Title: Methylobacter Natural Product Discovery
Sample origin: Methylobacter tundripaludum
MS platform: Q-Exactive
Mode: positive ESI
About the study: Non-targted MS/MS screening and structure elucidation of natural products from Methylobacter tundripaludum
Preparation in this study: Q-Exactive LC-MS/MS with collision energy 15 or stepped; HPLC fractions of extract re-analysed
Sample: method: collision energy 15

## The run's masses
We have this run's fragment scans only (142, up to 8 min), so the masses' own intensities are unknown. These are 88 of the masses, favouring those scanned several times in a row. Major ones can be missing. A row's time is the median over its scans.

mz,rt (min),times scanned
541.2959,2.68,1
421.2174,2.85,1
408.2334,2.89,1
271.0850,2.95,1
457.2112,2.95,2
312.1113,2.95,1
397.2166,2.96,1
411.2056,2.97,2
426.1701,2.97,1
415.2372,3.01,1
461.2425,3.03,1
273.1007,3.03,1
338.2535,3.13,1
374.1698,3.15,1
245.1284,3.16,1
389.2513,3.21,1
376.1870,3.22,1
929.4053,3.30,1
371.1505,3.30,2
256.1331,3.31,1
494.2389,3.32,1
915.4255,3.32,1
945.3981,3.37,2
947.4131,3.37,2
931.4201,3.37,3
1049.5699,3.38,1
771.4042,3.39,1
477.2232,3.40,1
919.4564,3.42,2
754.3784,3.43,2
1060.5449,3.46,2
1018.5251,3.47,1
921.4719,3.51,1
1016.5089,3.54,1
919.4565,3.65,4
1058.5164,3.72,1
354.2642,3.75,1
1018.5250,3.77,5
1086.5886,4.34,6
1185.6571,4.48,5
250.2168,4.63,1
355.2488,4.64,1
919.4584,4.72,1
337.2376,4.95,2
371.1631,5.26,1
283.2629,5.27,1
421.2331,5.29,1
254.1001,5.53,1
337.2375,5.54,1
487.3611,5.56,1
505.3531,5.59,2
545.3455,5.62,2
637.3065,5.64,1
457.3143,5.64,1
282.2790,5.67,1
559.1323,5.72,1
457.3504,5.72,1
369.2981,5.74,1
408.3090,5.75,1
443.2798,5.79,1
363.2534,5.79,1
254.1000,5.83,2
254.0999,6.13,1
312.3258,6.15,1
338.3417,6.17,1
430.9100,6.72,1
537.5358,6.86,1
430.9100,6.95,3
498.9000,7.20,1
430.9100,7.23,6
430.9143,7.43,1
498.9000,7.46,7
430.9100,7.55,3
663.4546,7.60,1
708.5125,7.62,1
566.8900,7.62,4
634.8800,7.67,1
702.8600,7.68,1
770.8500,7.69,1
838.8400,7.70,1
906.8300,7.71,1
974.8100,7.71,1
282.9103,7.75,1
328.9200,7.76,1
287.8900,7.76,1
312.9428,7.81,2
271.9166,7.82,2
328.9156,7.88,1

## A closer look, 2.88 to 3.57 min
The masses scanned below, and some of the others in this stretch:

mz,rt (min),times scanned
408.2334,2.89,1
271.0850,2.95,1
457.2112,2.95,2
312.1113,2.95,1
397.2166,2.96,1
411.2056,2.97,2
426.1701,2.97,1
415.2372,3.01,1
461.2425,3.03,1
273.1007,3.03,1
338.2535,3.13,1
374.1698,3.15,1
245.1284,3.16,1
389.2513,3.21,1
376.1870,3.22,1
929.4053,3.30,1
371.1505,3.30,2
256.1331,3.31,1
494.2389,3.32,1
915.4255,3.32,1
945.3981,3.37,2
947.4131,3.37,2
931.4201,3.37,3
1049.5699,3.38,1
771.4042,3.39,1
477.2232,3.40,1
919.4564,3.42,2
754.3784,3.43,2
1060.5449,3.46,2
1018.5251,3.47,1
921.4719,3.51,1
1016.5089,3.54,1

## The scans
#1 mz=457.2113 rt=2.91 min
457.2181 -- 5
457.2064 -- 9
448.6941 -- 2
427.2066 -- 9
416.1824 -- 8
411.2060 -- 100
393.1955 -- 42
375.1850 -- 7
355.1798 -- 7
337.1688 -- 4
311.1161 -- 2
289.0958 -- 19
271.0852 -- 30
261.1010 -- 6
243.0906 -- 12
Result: Formula C28H28N2O4 ([M+H]+), rings plus double bonds: 16. No structure assigned.
Peak formulas, by exact mass:
- 411.2060 C27H27N2O2+ (loss of CH2O2)
- 393.1955 C27H25N2O+ (loss of CH2O2 + H2O)
- 375.1850 C27H23N2+
- 355.1798 C24H23N2O+ (loss of C4H6O3)
- 289.0958 C18H13N2O2+ (loss of C10H16O2)
- 271.0852 C15H13NO4+•
- 261.1010 C17H13N2O+ (loss of C11H16O3)
- 243.0906 C17H11N2+

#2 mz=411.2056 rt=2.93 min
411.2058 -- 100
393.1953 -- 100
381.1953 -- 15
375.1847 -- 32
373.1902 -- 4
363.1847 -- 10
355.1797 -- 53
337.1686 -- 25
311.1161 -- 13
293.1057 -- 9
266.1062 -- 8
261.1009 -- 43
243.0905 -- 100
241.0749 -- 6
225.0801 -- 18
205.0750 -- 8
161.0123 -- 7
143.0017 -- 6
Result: Reads as metal adduct ion.

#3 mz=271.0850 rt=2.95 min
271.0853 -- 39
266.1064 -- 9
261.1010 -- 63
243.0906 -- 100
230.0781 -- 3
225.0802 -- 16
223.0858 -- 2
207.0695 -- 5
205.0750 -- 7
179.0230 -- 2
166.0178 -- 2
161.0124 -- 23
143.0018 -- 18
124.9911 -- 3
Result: Reads as metal adduct ion.

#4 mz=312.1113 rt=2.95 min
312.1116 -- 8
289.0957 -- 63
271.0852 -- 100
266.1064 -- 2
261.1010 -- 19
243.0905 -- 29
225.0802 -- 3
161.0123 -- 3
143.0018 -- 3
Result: Reads as metal adduct ion.

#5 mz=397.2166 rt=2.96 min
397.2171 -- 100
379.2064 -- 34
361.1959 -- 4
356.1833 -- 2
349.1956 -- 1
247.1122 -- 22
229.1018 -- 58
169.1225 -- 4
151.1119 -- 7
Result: The ion is best explained as C28H29O2+.
Peak formulas, by exact mass:
- 397.2171 precursor
- 379.2064 C28H27O+ (loss of H2O)
- 361.1959 C28H25+ (loss of 2 H2O)
- 247.1122 C18H15O+ (loss of C10H14O)
- 229.1018 C18H13+ (loss of C10H16O2)
- 169.1225 C10H17O2+
- 151.1119 C10H15O+

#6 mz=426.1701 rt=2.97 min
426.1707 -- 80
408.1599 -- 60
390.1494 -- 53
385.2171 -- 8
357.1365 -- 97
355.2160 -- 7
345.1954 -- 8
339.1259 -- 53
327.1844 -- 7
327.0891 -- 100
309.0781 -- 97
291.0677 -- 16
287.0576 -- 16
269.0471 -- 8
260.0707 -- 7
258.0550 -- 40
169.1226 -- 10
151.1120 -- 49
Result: Mass differences fit H2O to 408.1599, 2 H2O to 390.1494. Tentative formulas, best first: C27H24NO4+, score 0.68; C24H25FNO5+, score 0.14. Under C27H24NO4+: peaks explained: 408.1599 C27H22NO3+, 390.1494 C27H20NO2+, 260.0707 C17H10NO2+, 151.1120 C10H15O+. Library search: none.

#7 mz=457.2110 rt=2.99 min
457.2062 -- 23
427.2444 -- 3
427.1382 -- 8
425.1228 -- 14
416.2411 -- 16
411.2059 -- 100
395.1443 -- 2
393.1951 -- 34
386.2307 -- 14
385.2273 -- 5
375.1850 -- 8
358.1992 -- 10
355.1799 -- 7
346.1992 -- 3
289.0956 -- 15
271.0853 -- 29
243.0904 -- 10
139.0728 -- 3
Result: Mass differences fit CH2O2 to 411.2059, CH2O2 + H2O to 393.1951. Tentative formulas, best first: C20H33N4O6S+, score 0.24. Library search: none.

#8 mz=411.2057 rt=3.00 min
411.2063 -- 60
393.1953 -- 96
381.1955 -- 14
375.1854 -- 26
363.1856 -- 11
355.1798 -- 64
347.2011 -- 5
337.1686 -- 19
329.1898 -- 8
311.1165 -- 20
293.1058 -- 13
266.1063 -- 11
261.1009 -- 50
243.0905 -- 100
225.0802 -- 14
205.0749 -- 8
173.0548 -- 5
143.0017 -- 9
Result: Reads as metal adduct ion.

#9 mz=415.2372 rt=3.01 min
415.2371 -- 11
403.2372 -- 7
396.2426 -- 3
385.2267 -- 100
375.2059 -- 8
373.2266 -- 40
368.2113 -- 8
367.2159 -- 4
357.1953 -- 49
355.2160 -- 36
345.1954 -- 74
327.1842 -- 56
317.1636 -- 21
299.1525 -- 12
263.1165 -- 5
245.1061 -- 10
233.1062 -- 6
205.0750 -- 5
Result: Mass differences fit CH2O to 385.2267, C2H2O to 373.2266, C2H4O2 to 355.2160. Tentative formulas, best first: C19H35N4O4S+, score 0.11. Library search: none.

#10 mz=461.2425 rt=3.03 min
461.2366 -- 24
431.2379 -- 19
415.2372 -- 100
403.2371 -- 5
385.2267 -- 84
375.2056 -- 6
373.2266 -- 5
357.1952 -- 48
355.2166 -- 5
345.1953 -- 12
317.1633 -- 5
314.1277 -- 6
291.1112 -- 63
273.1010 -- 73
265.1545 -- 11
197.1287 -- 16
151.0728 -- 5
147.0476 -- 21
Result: Mass differences fit CH2O2 to 415.2372. Tentative formulas, best first: C20H37N4O6S+, score 0.36. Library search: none.

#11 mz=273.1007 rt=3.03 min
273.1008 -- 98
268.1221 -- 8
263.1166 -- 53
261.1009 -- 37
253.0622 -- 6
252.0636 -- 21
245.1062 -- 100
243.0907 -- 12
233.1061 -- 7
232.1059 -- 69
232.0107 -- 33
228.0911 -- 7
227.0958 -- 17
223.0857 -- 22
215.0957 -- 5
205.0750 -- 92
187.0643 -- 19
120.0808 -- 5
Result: Mass differences fit CO to 245.1062, CH2O to 243.0907, CH2O2 to 227.0958. No confident formula. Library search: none.

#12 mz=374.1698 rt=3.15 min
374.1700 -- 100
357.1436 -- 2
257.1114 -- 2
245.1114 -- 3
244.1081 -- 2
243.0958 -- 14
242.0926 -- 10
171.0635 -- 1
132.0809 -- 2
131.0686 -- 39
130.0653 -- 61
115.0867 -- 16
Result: Small ions: 130.0653 C9H8N+, 115.0867 C5H11N2O+. No confident formula. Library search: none.

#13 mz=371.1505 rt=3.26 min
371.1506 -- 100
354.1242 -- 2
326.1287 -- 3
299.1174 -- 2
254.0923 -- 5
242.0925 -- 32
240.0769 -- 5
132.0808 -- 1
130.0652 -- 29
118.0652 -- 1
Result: C22H19N4O2+; most likely C22H18N4O2 as [M+H]+. No structure assigned. Class: Indoles and derivatives.
Structure candidates for C22H18N4O2 [M+H]+, most likely first:
- OC1=NC(Cc2c[nH]c3ccccc23)C(O)=NC1=Cc1c[nH]c2ccccc12 (in silico), p=0.13
- Scequinadoline J, CC=C1NC(=O)C(Cc2c[nH]c3ccccc23)n2c1nc1ccccc1c2=O, p=0.03
- O=C1NC(Cc2cc3ccccc3[nH]2)C(=O)NC1=Cc1c[nH]c2ccccc12 (in silico), p=0.03
- not listed, p=0.81
Peak formulas, by exact mass:
- 371.1506 precursor
- 354.1242 C22H16N3O2+ (loss of NH3)
- 326.1287 C21H16N3O+ (loss of CH3NO)
- 299.1174 C20H15N2O+ (loss of C2H4N2O)
- 254.0923 C14H12N3O2+ (loss of C8H7N)
- 242.0925 C13H12N3O2+ (loss of C9H7N)
- 240.0769 C13H10N3O2+ (loss of C9H9N)
- 130.0652 C9H8N+

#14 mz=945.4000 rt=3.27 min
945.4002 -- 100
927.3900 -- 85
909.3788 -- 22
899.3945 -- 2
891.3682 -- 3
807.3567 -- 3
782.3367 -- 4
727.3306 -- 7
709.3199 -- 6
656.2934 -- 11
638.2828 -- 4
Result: Mass differences fit H2O to 927.3900, 2 H2O to 909.3788. No confident formula. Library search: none.

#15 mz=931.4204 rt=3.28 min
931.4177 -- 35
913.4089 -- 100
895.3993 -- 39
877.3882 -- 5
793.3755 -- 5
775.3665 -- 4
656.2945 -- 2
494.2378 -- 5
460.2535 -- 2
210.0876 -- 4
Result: C46H59N8O13+; most likely C46H58N8O13 as [M+H]+. No structure assigned. This scan alone may not settle the call.
Peak formulas, by exact mass:
- 931.4177 precursor
- 913.4089 C46H57N8O12+ (loss of H2O)
- 895.3993 C46H55N8O11+ (loss of 2 H2O)
- 877.3882 C46H53N8O10+ (loss of 3 H2O)

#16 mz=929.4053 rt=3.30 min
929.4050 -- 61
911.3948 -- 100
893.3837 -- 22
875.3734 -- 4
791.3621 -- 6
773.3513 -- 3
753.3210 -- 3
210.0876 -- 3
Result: Best ion formula, uncertain: C46H57N8O13+. This ion alone may not settle the call.
Peak formulas, by exact mass:
- 929.4050 precursor
- 911.3948 C46H55N8O12+ (loss of H2O)
- 893.3837 C46H53N8O11+ (loss of 2 H2O)
- 875.3734 C46H51N8O10+ (loss of 3 H2O)

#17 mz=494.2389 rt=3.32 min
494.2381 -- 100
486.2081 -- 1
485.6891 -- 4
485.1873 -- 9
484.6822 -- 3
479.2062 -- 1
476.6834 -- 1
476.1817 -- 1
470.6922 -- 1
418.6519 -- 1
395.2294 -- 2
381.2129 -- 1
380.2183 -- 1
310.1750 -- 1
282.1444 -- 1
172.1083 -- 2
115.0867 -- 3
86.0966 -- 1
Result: Small ions: 115.0867 C5H11N2O+, 86.0966 C5H12N+. No confident formula. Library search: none.

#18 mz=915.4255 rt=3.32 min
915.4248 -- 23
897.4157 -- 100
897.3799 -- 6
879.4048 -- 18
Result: Best ion formula, uncertain: C46H59N8O12+.
Structure candidates for C46H58N8O12 [M+H]+, most likely first:
- CC(C=Cc1ccccc1)=CC=CC(C)C(O)C(O)C1NC(=O)CC(O)CNC(=O)CNC(=O)C(Cc2c[nH]c3ccccc23)NC(=O)CN(C)C(=O)CC2(O)NC(=O)CC2NC(=O)C1O, p=0.14
- not listed, p=0.86
Peak formulas, by exact mass:
- 915.4248 precursor
- 897.4157 C46H57N8O11+ (loss of H2O)
- 879.4048 C46H55N8O10+ (loss of 2 H2O)

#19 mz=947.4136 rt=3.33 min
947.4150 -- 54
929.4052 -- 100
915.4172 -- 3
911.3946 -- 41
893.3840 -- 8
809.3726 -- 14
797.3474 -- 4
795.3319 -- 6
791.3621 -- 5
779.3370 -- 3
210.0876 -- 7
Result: C46H59N8O14+; most likely C46H58N8O14 as [M+H]+. No structure assigned.
Peak formulas, by exact mass:
- 947.4150 precursor
- 929.4052 C46H57N8O13+ (loss of H2O)
- 911.3946 C46H55N8O12+ (loss of 2 H2O)
- 893.3840 C46H53N8O11+ (loss of 3 H2O)
- 210.0876 C9H12N3O3+

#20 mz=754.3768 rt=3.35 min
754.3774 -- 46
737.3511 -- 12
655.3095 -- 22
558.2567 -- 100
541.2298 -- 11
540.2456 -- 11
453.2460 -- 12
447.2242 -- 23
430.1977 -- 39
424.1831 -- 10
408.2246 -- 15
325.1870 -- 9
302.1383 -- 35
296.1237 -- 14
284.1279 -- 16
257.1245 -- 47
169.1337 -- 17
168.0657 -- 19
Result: Mass differences fit NH3 to 737.3511. Small ions: 169.1337 C9H17N2O+, 168.0657 C8H10NO3+. Tentative formulas, best first: C37H52N7O10+, score 0.22. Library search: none.

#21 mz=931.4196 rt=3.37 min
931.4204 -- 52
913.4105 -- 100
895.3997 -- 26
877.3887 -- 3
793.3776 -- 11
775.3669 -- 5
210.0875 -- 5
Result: C46H59N8O13+; most likely C46H58N8O13 as [M+H]+. No structure assigned. This scan alone may not settle the call.
Peak formulas, by exact mass:
- 931.4204 precursor
- 913.4105 C46H57N8O12+ (loss of H2O)
- 895.3997 C46H55N8O11+ (loss of 2 H2O)
- 210.0875 C9H12N3O3+

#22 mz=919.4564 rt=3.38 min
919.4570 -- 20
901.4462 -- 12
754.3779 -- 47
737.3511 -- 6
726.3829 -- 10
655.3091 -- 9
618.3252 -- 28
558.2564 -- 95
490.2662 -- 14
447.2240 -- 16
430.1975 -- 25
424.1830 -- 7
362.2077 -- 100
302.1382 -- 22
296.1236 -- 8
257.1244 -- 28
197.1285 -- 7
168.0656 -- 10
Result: Mass differences fit H2O to 901.4462. Small ions: 168.0656 C8H10NO3+. No confident formula. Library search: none.

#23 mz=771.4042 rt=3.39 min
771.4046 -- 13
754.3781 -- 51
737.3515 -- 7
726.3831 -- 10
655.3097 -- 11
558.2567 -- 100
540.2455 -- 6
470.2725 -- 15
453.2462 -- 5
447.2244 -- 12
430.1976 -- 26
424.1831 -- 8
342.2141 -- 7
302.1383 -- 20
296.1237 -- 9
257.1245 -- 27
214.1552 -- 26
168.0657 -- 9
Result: Mass differences fit NH3 to 754.3781. Small ions: 168.0657 C8H10NO3+. No confident formula. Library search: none.

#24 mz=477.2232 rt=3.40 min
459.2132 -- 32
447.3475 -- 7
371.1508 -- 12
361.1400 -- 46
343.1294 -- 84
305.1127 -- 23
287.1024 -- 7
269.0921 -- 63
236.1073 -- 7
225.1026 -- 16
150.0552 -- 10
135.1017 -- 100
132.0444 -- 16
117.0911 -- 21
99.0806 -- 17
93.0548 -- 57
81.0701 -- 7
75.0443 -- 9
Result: Best ion formula, uncertain: C24H33N2O8+. Class: Benzene and substituted derivatives.
Peak formulas, by exact mass:
- 459.2132 C24H31N2O7+ (loss of H2O)
- 371.1508 C21H23O6+ (loss of C3H10N2O2)
- 361.1400 C18H21N2O6+ (loss of C6H12O2)
- 343.1294 C18H19N2O5+ (loss of C6H14O3)
- 305.1127 C15H17N2O5+ (loss of C9H16O3)
- 287.1024 C15H15N2O4+ (loss of C9H18O4)
- 269.0921 C15H13N2O3+
- 236.1073 C16H14NO+
- 225.1026 C14H13N2O+
- 150.0552 C8H8NO2+
- 135.1017 C6H15O3+
- 132.0444 C8H6NO+
- 117.0911 C6H13O2+
- 99.0806 C6H11O+
- 93.0548 C3H9O3+
- 81.0701 C6H9+
- 75.0443 C3H7O2+

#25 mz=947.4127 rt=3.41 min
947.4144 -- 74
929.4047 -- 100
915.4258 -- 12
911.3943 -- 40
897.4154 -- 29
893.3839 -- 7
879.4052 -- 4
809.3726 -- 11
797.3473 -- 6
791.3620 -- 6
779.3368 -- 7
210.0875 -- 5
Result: C46H59N8O14+; most likely C46H58N8O14 as [M+H]+. No structure assigned.
Peak formulas, by exact mass:
- 947.4144 precursor
- 929.4047 C46H57N8O13+ (loss of H2O)
- 911.3943 C46H55N8O12+ (loss of 2 H2O)
- 893.3839 C46H53N8O11+ (loss of 3 H2O)
- 210.0875 C9H12N3O3+

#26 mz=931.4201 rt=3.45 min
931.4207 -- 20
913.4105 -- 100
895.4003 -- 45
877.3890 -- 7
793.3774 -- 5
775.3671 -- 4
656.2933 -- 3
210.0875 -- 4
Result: C46H59N8O13+; most likely C46H58N8O13 as [M+H]+. No structure assigned. This scan alone may not settle the call.
Peak formulas, by exact mass:
- 931.4207 precursor
- 913.4105 C46H57N8O12+ (loss of H2O)
- 895.4003 C46H55N8O11+ (loss of 2 H2O)
- 877.3890 C46H53N8O10+ (loss of 3 H2O)
- 210.0875 C9H12N3O3+

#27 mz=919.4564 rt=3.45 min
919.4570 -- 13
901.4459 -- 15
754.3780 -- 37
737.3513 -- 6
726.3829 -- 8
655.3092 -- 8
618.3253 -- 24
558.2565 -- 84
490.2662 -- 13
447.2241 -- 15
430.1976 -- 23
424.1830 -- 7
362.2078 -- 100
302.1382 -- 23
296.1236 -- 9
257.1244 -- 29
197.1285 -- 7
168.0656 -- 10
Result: Mass differences fit H2O to 901.4459. Small ions: 168.0656 C8H10NO3+. No confident formula. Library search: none.

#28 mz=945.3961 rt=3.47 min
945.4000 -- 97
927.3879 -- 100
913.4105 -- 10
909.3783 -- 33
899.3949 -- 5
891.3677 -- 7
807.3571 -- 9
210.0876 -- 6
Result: Mass differences fit H2O to 927.3879, 2 H2O to 909.3783. No confident formula. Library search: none.

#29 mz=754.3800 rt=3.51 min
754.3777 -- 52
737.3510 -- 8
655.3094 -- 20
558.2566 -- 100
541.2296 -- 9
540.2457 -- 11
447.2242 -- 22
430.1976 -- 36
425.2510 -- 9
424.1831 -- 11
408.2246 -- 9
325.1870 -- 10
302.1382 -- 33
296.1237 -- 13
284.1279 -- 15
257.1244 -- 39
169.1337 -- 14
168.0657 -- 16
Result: Small ions: 169.1337 C9H17N2O+, 168.0657 C8H10NO3+. Tentative formulas, best first: C42H52N5O8+, score 0.41. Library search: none.

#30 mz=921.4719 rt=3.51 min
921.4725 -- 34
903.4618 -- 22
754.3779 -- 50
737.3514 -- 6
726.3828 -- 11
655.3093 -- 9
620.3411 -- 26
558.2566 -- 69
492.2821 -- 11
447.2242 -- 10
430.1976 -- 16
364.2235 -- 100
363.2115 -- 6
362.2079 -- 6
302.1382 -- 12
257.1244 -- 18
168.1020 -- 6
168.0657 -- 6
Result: C46H65N8O12+; most likely C46H64N8O12 as [M+H]+. No structure assigned.
Peak formulas, by exact mass:
- 921.4725 precursor
- 903.4618 C46H63N8O11+ (loss of H2O)
- 302.1382 C17H20NO4+
- 168.1020 C9H14NO2+
- 168.0657 C8H10NO3+

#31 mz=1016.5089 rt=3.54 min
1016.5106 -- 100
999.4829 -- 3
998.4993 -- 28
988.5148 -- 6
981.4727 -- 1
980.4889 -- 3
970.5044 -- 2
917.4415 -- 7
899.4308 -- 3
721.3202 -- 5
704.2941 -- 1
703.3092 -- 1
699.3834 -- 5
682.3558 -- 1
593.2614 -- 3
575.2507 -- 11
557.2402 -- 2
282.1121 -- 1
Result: Mass differences fit NH3 to 999.4829, H2O to 998.4993, CO to 988.5148. No confident formula. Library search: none.

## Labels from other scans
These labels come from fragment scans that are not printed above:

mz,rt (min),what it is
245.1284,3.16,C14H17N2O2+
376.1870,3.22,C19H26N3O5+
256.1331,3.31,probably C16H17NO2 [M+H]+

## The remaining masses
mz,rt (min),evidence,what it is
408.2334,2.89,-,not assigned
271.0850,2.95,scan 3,probably a metal adduct ion
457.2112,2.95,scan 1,probably C28H28N2O4 [M+H]+
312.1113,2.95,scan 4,probably a metal adduct ion
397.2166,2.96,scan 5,C28H29O2+
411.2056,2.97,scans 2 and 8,probably a metal adduct ion
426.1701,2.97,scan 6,not assigned
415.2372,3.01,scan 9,not assigned
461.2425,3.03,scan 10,not assigned
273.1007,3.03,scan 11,not assigned
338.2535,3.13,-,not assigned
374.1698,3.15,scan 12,not assigned
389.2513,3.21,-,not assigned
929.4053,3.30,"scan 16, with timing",probably [M+H-H2O]+ of the molecule that gives 947.4131 (C46H58N8O14)
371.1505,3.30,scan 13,probably C22H18N4O2 [M+H]+
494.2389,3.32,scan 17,not assigned
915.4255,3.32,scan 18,tentatively C46H59N8O12+
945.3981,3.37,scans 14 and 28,not assigned
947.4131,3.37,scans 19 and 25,probably C46H58N8O14 [M+H]+
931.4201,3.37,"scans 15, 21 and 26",probably C46H58N8O13 [M+H]+
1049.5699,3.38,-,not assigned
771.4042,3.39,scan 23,not assigned
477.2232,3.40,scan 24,tentatively C24H33N2O8+
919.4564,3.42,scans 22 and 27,not assigned
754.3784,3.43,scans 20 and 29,not assigned
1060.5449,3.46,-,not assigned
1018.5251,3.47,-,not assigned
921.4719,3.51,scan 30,probably C46H64N8O12 [M+H]+
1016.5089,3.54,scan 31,not assigned

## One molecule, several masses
- At 3.37 min, 2 masses probably come from one molecule, C46H58N8O14: 947.4131 [M+H]+ and 929.4053 [M+H-H2O]+.